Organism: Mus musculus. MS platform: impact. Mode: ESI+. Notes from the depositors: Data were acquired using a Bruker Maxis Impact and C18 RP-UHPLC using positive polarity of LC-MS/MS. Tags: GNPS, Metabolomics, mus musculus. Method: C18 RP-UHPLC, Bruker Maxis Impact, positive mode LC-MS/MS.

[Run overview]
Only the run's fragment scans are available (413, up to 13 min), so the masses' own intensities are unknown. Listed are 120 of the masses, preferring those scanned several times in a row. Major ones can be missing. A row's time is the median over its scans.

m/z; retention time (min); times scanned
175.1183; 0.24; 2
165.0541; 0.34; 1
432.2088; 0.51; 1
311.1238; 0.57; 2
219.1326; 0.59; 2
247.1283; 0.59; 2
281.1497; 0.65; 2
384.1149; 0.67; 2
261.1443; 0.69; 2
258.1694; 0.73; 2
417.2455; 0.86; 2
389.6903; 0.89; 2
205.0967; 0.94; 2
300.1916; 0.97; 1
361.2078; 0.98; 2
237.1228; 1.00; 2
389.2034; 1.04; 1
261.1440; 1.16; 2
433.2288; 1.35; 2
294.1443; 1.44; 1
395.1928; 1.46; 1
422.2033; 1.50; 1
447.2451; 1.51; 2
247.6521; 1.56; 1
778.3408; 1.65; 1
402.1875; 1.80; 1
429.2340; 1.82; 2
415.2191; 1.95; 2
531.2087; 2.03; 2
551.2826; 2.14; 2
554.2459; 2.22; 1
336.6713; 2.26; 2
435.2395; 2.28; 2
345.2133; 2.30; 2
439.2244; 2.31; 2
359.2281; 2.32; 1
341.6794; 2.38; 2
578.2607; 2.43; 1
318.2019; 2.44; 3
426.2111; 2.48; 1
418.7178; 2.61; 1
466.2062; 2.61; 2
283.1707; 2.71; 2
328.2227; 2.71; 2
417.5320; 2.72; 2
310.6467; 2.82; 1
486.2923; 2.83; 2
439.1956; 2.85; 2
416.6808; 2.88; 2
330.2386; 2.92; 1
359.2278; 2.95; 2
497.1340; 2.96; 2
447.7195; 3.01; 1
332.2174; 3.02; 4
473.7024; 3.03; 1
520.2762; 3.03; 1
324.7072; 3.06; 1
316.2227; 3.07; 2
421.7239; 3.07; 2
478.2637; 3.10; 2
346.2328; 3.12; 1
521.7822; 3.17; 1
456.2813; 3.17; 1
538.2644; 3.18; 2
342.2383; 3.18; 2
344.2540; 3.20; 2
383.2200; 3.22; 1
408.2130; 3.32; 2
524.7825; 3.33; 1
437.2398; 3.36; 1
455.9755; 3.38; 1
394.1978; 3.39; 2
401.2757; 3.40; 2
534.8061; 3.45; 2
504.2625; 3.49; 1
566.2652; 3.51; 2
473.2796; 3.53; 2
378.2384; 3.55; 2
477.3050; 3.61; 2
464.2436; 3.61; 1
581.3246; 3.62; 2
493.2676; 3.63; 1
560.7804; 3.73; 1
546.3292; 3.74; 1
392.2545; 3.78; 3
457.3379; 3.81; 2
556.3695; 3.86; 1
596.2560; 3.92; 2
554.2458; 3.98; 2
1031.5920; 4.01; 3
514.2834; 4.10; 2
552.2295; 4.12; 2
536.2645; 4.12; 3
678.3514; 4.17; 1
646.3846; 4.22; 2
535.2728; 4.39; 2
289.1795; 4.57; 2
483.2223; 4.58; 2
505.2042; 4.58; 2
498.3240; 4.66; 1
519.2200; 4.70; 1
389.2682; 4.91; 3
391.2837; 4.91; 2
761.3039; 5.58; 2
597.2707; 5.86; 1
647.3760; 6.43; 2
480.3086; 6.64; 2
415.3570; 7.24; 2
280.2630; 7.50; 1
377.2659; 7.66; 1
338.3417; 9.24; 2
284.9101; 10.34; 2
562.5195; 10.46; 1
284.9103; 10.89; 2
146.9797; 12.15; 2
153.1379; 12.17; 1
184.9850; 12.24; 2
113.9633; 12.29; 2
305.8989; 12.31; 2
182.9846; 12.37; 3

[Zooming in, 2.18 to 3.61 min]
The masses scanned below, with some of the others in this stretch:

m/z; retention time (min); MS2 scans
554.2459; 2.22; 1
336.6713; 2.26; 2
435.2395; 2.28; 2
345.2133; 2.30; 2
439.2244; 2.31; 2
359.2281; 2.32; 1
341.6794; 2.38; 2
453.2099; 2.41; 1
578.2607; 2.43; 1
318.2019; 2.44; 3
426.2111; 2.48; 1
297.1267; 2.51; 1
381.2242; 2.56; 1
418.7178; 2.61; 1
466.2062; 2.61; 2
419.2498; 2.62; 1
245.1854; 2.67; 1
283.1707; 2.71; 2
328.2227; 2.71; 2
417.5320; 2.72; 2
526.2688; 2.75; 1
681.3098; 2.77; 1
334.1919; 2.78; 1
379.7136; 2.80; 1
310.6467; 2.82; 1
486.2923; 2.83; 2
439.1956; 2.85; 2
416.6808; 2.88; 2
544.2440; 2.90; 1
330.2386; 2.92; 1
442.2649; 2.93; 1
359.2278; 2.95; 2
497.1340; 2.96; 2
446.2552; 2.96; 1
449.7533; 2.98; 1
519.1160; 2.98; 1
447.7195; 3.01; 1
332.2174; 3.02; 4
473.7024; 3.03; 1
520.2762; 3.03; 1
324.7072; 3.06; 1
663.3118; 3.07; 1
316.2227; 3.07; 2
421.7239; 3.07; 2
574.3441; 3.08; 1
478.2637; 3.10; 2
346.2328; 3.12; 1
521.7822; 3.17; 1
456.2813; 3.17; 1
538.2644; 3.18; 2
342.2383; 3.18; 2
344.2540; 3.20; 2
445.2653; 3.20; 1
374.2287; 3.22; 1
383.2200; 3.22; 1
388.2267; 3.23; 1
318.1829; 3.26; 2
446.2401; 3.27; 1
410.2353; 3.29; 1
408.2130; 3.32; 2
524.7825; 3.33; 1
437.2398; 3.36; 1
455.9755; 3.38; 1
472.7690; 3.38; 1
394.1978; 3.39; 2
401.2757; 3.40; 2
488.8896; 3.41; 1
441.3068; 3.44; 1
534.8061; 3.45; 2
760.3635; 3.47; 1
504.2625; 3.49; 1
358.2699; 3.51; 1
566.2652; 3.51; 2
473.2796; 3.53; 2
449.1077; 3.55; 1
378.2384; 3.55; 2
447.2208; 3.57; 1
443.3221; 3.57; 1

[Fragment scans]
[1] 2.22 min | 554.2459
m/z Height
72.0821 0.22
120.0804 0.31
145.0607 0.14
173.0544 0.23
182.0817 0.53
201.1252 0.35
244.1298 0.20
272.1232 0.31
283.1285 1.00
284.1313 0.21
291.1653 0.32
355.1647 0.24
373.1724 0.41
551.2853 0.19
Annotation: Ion C24H36N5O10+, likely [M+H]+ of C24H35N5O10; structure open. Confidence 0.95.
Peak formulas, by exact mass: 145.0607: C5H9N2O3+; 173.0544: C6H9N2O4+; 182.0817: C9H12NO3+; 201.1252: C12H15N3+•; 272.1232: C11H18N3O5+; 283.1285: C13H19N2O5+; 291.1653: C11H23N4O5+; 355.1647: C20H23N2O4+ loss of C4H13N3O6

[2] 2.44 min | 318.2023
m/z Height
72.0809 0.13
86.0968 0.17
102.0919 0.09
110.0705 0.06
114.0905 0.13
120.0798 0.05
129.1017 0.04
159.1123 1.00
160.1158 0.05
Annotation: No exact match. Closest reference: ValylIsoleucine, CCC(C)C(NC(=O)C(N)C(C)C)C(=O)O ([M+H]+ 231.1703), shifted by +87.0320 (+C3H5NO2). So [M+H]+ of C14H27N3O5. Treat the relationship as a lead only.
Peak formulas, by exact mass: 72.0809: C4H10N+; 86.0968: C5H12N+; 129.1017: C6H13N2O+ loss of C8H15NO4; 159.1123: C7H15N2O2+ loss of C7H13NO3

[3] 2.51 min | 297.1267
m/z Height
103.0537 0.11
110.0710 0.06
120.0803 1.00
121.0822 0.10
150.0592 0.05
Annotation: Putatively H-Phe-Met-OH (C14H20N2O3S, [M+H]+): c1(CC(N)C(=O)NC(CCSC)C(=O)O)ccccc1.
Peak formulas, by exact mass: 103.0537: C8H7+ loss of C6H14N2O3S

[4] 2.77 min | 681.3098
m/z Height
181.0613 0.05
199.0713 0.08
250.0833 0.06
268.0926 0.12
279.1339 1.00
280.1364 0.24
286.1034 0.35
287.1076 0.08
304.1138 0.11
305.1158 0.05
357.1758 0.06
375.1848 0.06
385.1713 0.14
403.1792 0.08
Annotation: Ion C30H45N6O12+, likely [M+H]+ of C30H44N6O12; structure open. Confidence 0.92. Likely class: Polypeptides.
Candidates for C30H44N6O12 [M+H]+, with the chance of each: 0.17 CC(C)C(NC(=O)C(CO)NC(=O)C(CO)NC(=O)C(N)CCC(=O)O)C(=O)N1CCCC1C(=O)NC(Cc1ccc(O)cc1)C(=O)O (in silico); 0.83 none of these
Peak formulas, by exact mass: 181.0613: C8H9N2O3+; 268.0926: C11H14N3O5+; 286.1034: C11H16N3O6+; 304.1138: C11H18N3O7+; 375.1848: C14H31O11+; 385.1713: C16H25N4O7+; 403.1792: C15H31O12+

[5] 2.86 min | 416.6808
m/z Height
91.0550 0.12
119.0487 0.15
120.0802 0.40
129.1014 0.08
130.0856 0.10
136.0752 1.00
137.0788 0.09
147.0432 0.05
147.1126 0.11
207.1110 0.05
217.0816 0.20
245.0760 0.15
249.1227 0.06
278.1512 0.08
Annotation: Fragments with one fitting formula: 147.1126 C6H15N2O2+, 136.0752 C8H10NO+, 130.0856 C6H12NO2+. Often a marker: 136.0752 (tyrosine immonium); isomers are possible.

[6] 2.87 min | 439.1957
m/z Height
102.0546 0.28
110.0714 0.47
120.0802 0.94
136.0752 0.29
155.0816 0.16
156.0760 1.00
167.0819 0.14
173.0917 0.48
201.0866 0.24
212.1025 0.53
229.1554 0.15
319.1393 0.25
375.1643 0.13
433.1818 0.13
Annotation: Fragments with one fitting formula: 173.0917 C7H13N2O3+, 156.0760 C6H10N3O2+, 155.0816 C7H11N2O2+, 136.0752 C8H10NO+, 102.0546 C4H8NO2+. Often a marker: 136.0752 (tyrosine immonium); isomers are possible.

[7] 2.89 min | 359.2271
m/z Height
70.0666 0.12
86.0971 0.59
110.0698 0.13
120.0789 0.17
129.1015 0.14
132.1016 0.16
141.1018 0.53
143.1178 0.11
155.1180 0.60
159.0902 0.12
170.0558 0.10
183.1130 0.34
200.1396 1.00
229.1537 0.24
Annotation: Tentatively Asn-Ile-Leu, CCC(C)C(NC(=O)C(N)CC(N)=O)C(=O)NC(CC(C)C)C(=O)O or a related isomer (C16H30N4O5, [M+H]+). Confidence 0.52. Likely class: Polypeptides.
Peak formulas, by exact mass: 86.0971: C5H12N+; 129.1015: C6H13N2O+; 132.1016: C6H14NO2+; 141.1018: C7H13N2O+; 143.1178: C7H15N2O+; 155.1180: C8H15N2O+; 170.0558: C6H8N3O3+ loss of C10H23NO2; 183.1130: C9H15N2O2+ loss of C7H16N2O3; 200.1396: C9H18N3O2+ loss of C7H13NO3; 229.1537: C11H21N2O3+ loss of C5H10N2O2

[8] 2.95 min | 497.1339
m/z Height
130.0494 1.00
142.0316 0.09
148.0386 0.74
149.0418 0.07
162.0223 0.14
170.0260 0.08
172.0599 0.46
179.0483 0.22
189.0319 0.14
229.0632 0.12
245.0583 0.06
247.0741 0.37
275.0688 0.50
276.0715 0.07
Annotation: Ion C20H25N4O9S+, likely [M+H]+ of C20H24N4O9S; structure open. Confidence 0.81.
Candidates for C20H24N4O9S [M+H]+, with the chance of each: 0.10 CC(=O)NC(CCC(=O)NC(CSC(=O)c1ccccc1NC=O)C(=O)NCC(=O)O)C(=O)O (in silico); 0.90 none of these
Peak formulas, by exact mass: 130.0494: C5H8NO3+; 142.0316: C6H8NOS+; 148.0386: C8H6NO2+; 162.0223: C5H8NO3S+; 170.0260: C7H8NO2S+; 172.0599: C7H10NO4+; 189.0319: C6H9N2O3S+; 229.0632: C9H13N2O3S+

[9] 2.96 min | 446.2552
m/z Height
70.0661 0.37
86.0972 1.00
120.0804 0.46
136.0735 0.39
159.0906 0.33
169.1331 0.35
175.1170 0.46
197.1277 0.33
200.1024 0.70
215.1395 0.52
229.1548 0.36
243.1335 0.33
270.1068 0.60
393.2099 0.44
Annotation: Fragments with one fitting formula: 169.1331 C9H17N2O+.

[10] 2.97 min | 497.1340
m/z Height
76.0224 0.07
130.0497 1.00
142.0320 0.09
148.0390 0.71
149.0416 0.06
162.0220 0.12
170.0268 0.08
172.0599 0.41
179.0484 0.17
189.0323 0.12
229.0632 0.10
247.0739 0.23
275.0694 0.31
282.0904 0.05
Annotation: Ion C20H25N4O9S+, likely [M+H]+ of C20H24N4O9S; structure open. Confidence 0.81. Likely class: Carboxylic acids and derivatives.
Candidates for C20H24N4O9S [M+H]+, with the chance of each: 0.10 CC(=O)NC(CCC(=O)NC(CSC(=O)c1ccccc1NC=O)C(=O)NCC(=O)O)C(=O)O (in silico); 0.90 none of these
Peak formulas, by exact mass: 130.0497: C5H8NO3+; 142.0320: C6H8NOS+; 148.0390: C8H6NO2+; 162.0220: C5H8NO3S+; 170.0268: C7H8NO2S+; 172.0599: C7H10NO4+; 229.0632: C9H13N2O3S+; 282.0904: C12H16N3O3S+

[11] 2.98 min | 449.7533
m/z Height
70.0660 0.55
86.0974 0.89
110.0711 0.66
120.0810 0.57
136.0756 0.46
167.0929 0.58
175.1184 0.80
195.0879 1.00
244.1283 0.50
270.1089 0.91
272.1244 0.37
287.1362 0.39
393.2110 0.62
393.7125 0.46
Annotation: Fragments with one fitting formula: 136.0756 C8H10NO+, 110.0711 C5H8N3+. Often a marker: 136.0756 (tyrosine immonium), 110.0711 (histidine immonium); isomers are possible.

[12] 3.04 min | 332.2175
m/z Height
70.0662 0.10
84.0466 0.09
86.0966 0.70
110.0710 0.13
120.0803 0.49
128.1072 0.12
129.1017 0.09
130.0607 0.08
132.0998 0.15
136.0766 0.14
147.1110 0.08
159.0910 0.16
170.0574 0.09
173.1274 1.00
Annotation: Tentative composition C15H30N3O5+. Confidence 0.90. Likely class: Carboxylic acids and derivatives. This scan alone may not settle the call.
Candidates for C15H29N3O5 [M+H]+, with the chance of each: 0.27 Ser-Leu-Leu, CC(C)CC(NC(=O)C(CC(C)C)NC(=O)C(N)CO)C(=O)O; 0.11 Ser-Ile-Ile, CCC(C)C(NC(=O)C(NC(=O)C(N)CO)C(C)CC)C(=O)O; 0.09 Ser-Ile-Leu, CCC(C)C(NC(=O)C(N)CO)C(=O)NC(CC(C)C)C(=O)O; 0.04 Ser-Leu-Ile, CCC(C)C(NC(=O)C(CC(C)C)NC(=O)C(N)CO)C(=O)O; 0.03 Leu-Ser-Ile, CCC(C)C(NC(=O)C(CO)NC(=O)C(N)CC(C)C)C(=O)O; 0.46 none of these
Peak formulas, by exact mass: 86.0966: C5H12N+; 110.0710: C5H8N3+; 128.1072: C7H14NO+; 129.1017: C6H13N2O+; 130.0607: C4H8N3O2+; 159.0910: C10H11N2+; 173.1274: C8H17N2O2+ loss of C7H13NO3

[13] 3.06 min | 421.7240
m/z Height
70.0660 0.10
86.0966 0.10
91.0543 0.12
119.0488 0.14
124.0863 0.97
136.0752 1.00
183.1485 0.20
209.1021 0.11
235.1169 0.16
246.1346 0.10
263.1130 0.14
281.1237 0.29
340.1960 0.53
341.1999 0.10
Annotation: Fragments with one fitting formula: 136.0752 C8H10NO+, 124.0863 C6H10N3+, 91.0543 C7H7+, 86.0966 C5H12N+. Often a marker: 136.0752 (tyrosine immonium); isomers are possible.

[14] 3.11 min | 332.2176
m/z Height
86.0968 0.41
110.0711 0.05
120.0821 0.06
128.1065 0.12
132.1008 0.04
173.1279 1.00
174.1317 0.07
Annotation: Ion C15H30N3O5+, likely [M+H]+ of C15H29N3O5; structure open. Confidence 0.98. Likely class: Carboxylic acids and derivatives.
Candidates for C15H29N3O5 [M+H]+, with the chance of each: 0.16 Ser-Ile-Ile, CCC(C)C(NC(=O)C(NC(=O)C(N)CO)C(C)CC)C(=O)O; 0.10 Ser-Ile-Leu, CCC(C)C(NC(=O)C(N)CO)C(=O)NC(CC(C)C)C(=O)O; 0.04 Ser-Leu-Leu, CC(C)CC(NC(=O)C(CC(C)C)NC(=O)C(N)CO)C(=O)O; 0.04 Ser-Leu-Ile, CCC(C)C(NC(=O)C(CC(C)C)NC(=O)C(N)CO)C(=O)O; 0.66 none of these
Peak formulas, by exact mass: 86.0968: C5H12N+; 110.0711: C5H8N3+; 128.1065: C7H14NO+; 132.1008: C6H14NO2+; 173.1279: C8H17N2O2+ loss of C7H13NO3

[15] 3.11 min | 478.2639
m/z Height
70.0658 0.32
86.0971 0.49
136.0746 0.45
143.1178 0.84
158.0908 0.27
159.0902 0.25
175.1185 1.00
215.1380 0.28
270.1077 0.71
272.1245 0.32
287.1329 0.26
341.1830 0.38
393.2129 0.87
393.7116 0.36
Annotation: Ion C21H37N5NaO6+, likely [M+Na]+ of C21H37N5O6; structure open. Another ion of the same compound would help confirm this. Confidence 0.88.
Peak formulas, by exact mass: 70.0658: C4H8N+; 86.0971: C5H12N+; 136.0746: C8H10NO+; 143.1178: C7H15N2O+; 175.1185: C6H15N4O2+; 215.1380: C10H19N2O3+; 270.1077: C11H16N3O5+; 341.1830: C18H26N2NaO3+ loss of C3H11N3O3; 393.2129: C19H29N4O5+

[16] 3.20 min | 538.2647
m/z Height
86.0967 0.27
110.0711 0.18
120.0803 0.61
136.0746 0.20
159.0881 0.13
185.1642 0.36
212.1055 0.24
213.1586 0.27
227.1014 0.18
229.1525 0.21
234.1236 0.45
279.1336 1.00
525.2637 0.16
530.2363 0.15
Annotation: Fragments with one fitting formula: 110.0711 C5H8N3+, 86.0967 C5H12N+. Often a marker: 110.0711 (histidine immonium), 86.0967 (leucine or isoleucine immonium); isomers are possible.

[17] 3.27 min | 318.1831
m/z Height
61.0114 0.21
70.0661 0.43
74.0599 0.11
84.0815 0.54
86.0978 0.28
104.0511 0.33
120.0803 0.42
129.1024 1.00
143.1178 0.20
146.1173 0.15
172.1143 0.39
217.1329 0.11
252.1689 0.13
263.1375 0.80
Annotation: Fragments with one fitting formula: 146.1173 C7H16NO2+, 143.1178 C7H15N2O+, 129.1024 C6H13N2O+, 74.0599 C3H8NO+.

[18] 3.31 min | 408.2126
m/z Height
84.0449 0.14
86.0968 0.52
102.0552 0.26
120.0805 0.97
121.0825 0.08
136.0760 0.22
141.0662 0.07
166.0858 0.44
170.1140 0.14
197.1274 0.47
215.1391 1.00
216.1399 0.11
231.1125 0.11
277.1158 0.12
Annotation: Tentatively Glu-Ile-Phe, CCC(C)C(NC(=O)C(N)CCC(=O)O)C(=O)NC(Cc1ccccc1)C(=O)O or a related isomer (C20H29N3O6, [M+H]+). Confidence 0.53. Likely class: Polypeptides.
Peak formulas, by exact mass: 84.0449: C4H6NO+; 86.0968: C5H12N+; 102.0552: C4H8NO2+; 136.0760: C8H10NO+; 141.0662: C6H9N2O2+; 166.0858: C9H12NO2+; 197.1274: C10H17N2O2+; 215.1391: C10H19N2O3+ loss of C10H11NO3; 231.1125: C13H15N2O2+ loss of C7H15NO4

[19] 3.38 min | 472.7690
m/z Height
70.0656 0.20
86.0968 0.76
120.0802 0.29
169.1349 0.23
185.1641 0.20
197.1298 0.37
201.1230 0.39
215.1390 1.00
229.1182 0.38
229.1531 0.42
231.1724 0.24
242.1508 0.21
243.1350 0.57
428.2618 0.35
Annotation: Fragments with one fitting formula: 86.0968 C5H12N+. Often a marker: 86.0968 (leucine or isoleucine immonium); isomers are possible.

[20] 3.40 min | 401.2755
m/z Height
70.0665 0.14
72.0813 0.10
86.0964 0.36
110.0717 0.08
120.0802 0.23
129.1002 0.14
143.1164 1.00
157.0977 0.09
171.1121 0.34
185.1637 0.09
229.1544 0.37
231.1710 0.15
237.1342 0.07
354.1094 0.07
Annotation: Ion C19H37N4O5+, likely [M+H]+ of C19H36N4O5; structure open.

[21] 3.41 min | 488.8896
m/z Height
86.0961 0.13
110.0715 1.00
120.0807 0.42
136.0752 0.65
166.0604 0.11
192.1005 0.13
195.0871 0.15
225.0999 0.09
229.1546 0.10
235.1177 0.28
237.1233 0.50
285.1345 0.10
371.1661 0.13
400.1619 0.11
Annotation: Fragments with one fitting formula: 136.0752 C8H10NO+, 86.0961 C5H12N+. Often a marker: 136.0752 (tyrosine immonium); isomers are possible.

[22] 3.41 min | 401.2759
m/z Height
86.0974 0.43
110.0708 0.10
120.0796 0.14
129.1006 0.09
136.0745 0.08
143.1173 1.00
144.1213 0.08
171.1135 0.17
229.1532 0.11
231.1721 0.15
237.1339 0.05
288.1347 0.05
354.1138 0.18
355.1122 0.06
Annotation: Ion C19H37N4O5+, likely [M+H]+ of C19H36N4O5; structure open. This scan alone may not settle the call. Confidence 0.92.
Peak formulas, by exact mass: 110.0708: C5H8N3+; 136.0745: C8H10NO+; 143.1173: C7H15N2O+; 229.1532: C11H21N2O3+ loss of C8H16N2O2

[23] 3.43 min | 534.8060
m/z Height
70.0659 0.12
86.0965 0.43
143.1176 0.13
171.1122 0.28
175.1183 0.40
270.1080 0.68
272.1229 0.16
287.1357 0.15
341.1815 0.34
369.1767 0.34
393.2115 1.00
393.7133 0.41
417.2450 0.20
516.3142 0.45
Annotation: Fragments with one fitting formula: 171.1122 C8H15N2O2+, 143.1176 C7H15N2O+, 86.0965 C5H12N+. Often a marker: 86.0965 (leucine or isoleucine immonium); isomers are possible.

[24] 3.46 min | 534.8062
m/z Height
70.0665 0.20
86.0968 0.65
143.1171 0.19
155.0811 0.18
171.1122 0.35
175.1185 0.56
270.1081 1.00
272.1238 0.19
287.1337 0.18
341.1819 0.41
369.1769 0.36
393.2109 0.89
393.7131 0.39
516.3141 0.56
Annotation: Fragments with one fitting formula: 171.1122 C8H15N2O2+, 155.0811 C7H11N2O2+, 86.0968 C5H12N+. Often a marker: 86.0968 (leucine or isoleucine immonium); isomers are possible.

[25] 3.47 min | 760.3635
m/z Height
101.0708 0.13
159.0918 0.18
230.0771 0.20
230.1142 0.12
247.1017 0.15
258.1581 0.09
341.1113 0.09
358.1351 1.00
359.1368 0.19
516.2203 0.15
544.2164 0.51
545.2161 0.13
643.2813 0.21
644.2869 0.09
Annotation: Ion C34H50N9O11+, likely [M+H]+ of C34H49N9O11; structure open. Confidence 0.87.
Candidates for C34H49N9O11 [M+H]+, with the chance of each: 0.20 CC(C)C(NC(=O)C(NC(=O)C(Cc1c[nH]c2ccccc12)NC(=O)C(CCC(N)=O)NC(=O)C(CC(=O)O)NC(=O)C(N)CC(N)=O)C(C)C)C(=O)O (in silico); 0.80 none of these
Peak formulas, by exact mass: 101.0708: C4H9N2O+; 159.0918: C10H11N2+; 230.1142: C10H12N7+; 544.2164: C28H34NO10+; 643.2813: C29H39N8O9+ loss of C5H11NO2

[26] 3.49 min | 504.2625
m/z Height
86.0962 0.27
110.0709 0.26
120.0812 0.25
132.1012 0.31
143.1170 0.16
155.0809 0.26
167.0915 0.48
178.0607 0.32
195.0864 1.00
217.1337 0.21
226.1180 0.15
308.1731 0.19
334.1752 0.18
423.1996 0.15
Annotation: Fragments with one fitting formula: 155.0809 C7H11N2O2+, 110.0709 C5H8N3+, 86.0962 C5H12N+. Often a marker: 110.0709 (histidine immonium), 86.0962 (leucine or isoleucine immonium); isomers are possible.

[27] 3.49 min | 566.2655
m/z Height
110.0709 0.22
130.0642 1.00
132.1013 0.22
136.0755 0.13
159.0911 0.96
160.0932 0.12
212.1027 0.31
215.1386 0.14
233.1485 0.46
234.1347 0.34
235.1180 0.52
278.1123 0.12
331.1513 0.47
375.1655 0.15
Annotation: Fragments with one fitting formula: 159.0911 C10H11N2+, 136.0755 C8H10NO+, 132.1013 C6H14NO2+, 130.0642 C9H8N+, 110.0709 C5H8N3+. Often a marker: 159.0911 (tryptophan immonium), 130.0642 (indole methylene), 110.0709 (histidine immonium); isomers are possible.

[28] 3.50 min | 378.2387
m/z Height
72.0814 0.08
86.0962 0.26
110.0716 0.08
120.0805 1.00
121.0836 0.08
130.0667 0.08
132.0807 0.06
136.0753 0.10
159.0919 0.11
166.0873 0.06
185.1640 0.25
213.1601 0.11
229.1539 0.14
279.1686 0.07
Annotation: Ion C20H32N3O4+, likely [M+H]+ of C20H31N3O4; structure open. Confidence 0.94.
Candidates for C20H31N3O4 [M+H]+, with the chance of each: 0.19 Val-Leu-Phe, CC(C)CC(NC(=O)C(N)C(C)C)C(=O)NC(Cc1ccccc1)C(=O)O; 0.08 Val-Ile-Phe, CCC(C)C(NC(=O)C(N)C(C)C)C(=O)NC(Cc1ccccc1)C(=O)O; 0.73 none of these
Peak formulas, by exact mass: 72.0814: C4H10N+; 86.0962: C5H12N+; 110.0716: C5H8N3+; 132.0807: C9H10N+; 136.0753: C8H10NO+; 159.0919: C10H11N2+; 185.1640: C10H21N2O+ loss of C10H11NO3; 213.1601: C11H21N2O2+ loss of C9H11NO2; 229.1539: C11H21N2O3+ loss of C9H11NO; 279.1686: C15H23N2O3+ loss of C5H9NO

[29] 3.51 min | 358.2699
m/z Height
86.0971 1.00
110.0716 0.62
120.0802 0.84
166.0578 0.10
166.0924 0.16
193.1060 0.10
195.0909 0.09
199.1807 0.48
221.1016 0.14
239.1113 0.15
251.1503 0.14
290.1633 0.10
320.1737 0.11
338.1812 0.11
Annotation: Ion C18H36N3O4+, likely [M+H]+ of C18H35N3O4; structure open. Confidence 0.98.
Peak formulas, by exact mass: 86.0971: C5H12N+; 110.0716: C5H8N3+; 199.1807: C11H23N2O+ loss of C7H13NO3

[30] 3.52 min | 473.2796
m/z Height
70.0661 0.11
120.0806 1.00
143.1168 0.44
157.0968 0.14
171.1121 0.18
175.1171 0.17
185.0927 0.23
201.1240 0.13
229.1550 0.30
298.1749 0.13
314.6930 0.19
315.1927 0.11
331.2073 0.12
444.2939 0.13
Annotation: Ion C22H41N4O5S+, likely [M+H]+ of C22H40N4O5S; structure open. This scan alone may not settle the call. Confidence 0.81.
Peak formulas, by exact mass: 143.1168: C7H15N2O+; 157.0968: C7H13N2O2+; 171.1121: C8H15N2O2+; 229.1550: C11H21N2O3+; 298.1749: C14H24N3O4+ loss of C8H17NOS

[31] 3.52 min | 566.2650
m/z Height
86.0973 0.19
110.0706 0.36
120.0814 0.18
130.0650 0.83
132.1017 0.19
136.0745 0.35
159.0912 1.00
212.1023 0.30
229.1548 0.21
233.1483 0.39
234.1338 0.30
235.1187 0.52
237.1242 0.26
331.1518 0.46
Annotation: Fragments with one fitting formula: 159.0912 C10H11N2+, 132.1017 C6H14NO2+, 130.0650 C9H8N+, 110.0706 C5H8N3+. Often a marker: 159.0912 (tryptophan immonium), 130.0650 (indole methylene), 110.0706 (histidine immonium); isomers are possible.

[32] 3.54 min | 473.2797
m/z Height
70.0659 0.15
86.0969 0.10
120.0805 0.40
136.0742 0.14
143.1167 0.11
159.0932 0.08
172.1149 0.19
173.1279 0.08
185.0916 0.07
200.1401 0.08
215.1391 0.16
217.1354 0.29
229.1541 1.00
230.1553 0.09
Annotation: Ion C22H41N4O5S+, likely [M+H]+ of C22H40N4O5S; structure open. Confidence 0.85.
Peak formulas, by exact mass: 70.0659: C4H8N+; 86.0969: C5H12N+; 136.0742: C6H8N4+•; 143.1167: C7H15N2O+; 172.1149: C9H18NS+; 173.1279: C8H17N2O2+; 185.0916: C8H13N2O3+; 215.1391: C10H19N2O3+; 217.1354: C10H21N2OS+; 229.1541: C11H21N2O3+

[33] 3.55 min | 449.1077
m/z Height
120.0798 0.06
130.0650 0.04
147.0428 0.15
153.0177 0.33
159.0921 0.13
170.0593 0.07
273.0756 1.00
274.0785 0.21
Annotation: The ion is C21H21O11+. Confidence 0.97. Likely class: Flavonoids. This scan alone may not settle the call.
Peak formulas, by exact mass: 147.0428: C9H7O2+; 153.0177: C7H5O4+; 273.0756: C15H13O5+ loss of C6H8O6

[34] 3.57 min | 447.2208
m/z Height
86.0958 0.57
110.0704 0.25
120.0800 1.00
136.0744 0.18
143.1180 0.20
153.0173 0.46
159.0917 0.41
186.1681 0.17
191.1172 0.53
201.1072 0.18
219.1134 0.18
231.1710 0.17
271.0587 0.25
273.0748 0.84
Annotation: Fragments with one fitting formula: 159.0917 C10H11N2+, 143.1180 C7H15N2O+, 110.0704 C5H8N3+, 86.0958 C5H12N+. Often a marker: 159.0917 (tryptophan immonium), 110.0704 (histidine immonium), 86.0958 (leucine or isoleucine immonium); isomers are possible.

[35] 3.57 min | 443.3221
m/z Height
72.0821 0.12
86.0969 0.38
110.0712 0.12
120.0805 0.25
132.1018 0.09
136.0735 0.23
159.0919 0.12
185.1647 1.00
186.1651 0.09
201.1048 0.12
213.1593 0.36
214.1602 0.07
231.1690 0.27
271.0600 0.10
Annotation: Ion C22H43N4O5+, likely [M+H]+ of C22H42N4O5; structure open. Confidence 0.95.
Peak formulas, by exact mass: 86.0969: C5H12N+; 110.0712: C5H8N3+; 132.1018: C6H14NO2+; 159.0919: C10H11N2+; 185.1647: C10H21N2O+; 213.1593: C11H21N2O2+; 231.1690: C11H23N2O3+

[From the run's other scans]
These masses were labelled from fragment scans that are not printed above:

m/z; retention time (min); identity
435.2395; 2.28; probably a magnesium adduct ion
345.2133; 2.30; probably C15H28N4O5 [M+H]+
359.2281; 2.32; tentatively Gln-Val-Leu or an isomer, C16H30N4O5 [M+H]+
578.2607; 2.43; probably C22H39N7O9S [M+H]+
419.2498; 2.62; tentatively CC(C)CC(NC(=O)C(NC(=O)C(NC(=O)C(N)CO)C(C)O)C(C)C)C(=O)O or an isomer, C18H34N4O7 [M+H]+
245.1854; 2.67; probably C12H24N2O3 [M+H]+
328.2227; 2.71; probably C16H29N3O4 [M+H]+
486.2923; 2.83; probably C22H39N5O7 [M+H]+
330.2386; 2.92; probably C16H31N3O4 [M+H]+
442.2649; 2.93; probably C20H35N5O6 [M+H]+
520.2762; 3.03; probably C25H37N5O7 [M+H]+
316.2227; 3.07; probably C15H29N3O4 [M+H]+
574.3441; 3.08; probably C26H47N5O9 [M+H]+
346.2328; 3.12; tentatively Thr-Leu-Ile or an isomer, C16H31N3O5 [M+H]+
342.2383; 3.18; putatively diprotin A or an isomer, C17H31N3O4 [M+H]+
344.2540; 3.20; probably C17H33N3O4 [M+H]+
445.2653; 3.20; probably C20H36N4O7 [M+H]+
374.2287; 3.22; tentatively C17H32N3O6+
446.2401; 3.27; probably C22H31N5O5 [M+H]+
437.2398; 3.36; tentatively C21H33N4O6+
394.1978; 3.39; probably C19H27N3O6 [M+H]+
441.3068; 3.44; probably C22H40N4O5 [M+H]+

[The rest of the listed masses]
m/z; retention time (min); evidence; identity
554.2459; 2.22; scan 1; probably C24H35N5O10 [M+H]+
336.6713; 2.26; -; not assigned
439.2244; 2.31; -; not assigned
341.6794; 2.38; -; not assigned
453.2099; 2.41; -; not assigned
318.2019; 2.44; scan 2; probably C14H27N3O5 [M+H]+
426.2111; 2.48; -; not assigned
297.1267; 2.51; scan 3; putatively H-Phe-Met-OH, C14H20N2O3S [M+H]+
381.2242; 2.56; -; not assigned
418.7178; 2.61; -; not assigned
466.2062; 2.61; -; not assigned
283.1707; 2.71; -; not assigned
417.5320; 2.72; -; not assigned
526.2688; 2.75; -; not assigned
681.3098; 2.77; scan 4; probably C30H44N6O12 [M+H]+
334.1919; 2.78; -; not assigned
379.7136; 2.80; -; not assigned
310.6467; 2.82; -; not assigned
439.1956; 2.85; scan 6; not assigned
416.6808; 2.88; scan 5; not assigned
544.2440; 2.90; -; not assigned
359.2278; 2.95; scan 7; tentatively Asn-Ile-Leu or an isomer, C16H30N4O5 [M+H]+
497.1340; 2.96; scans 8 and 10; probably C20H24N4O9S [M+H]+
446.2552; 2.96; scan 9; not assigned
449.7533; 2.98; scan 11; not assigned
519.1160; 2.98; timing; probably [M+Na]+ of the molecule that gives 497.1340 (C20H24N4O9S)
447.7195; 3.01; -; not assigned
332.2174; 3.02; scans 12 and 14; probably C15H29N3O5 [M+H]+
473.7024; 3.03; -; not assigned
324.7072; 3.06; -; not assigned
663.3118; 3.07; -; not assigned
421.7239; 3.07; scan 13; not assigned
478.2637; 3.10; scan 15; probably C21H37N5O6 [M+Na]+
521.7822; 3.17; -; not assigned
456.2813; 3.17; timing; probably [M+H]+ of the molecule that gives 478.2637 (C21H37N5O6)
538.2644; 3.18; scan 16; not assigned
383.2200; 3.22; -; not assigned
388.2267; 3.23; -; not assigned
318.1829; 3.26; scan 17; not assigned
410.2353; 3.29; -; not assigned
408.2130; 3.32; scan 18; tentatively Glu-Ile-Phe or an isomer, C20H29N3O6 [M+H]+
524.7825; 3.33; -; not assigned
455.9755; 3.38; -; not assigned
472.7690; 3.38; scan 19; not assigned
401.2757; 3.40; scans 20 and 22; probably C19H36N4O5 [M+H]+
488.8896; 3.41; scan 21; not assigned
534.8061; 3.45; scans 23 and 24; not assigned
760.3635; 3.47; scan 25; probably C34H49N9O11 [M+H]+
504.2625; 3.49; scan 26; not assigned
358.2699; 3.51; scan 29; probably C18H35N3O4 [M+H]+
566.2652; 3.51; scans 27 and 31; not assigned
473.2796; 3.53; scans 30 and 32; probably C22H40N4O5S [M+H]+
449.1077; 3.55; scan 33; probably C21H21O11+
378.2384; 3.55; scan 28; probably C20H31N3O4 [M+H]+
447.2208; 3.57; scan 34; not assigned
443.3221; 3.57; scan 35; probably C22H42N4O5 [M+H]+

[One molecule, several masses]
- At 2.96 min, 2 masses probably come from one molecule, C20H24N4O9S: 497.1340 [M+H]+ and 519.1160 [M+Na]+.
- At 3.10 min, 2 masses probably come from one molecule, C21H37N5O6: 478.2637 [M+Na]+ and 456.2813 [M+H]+.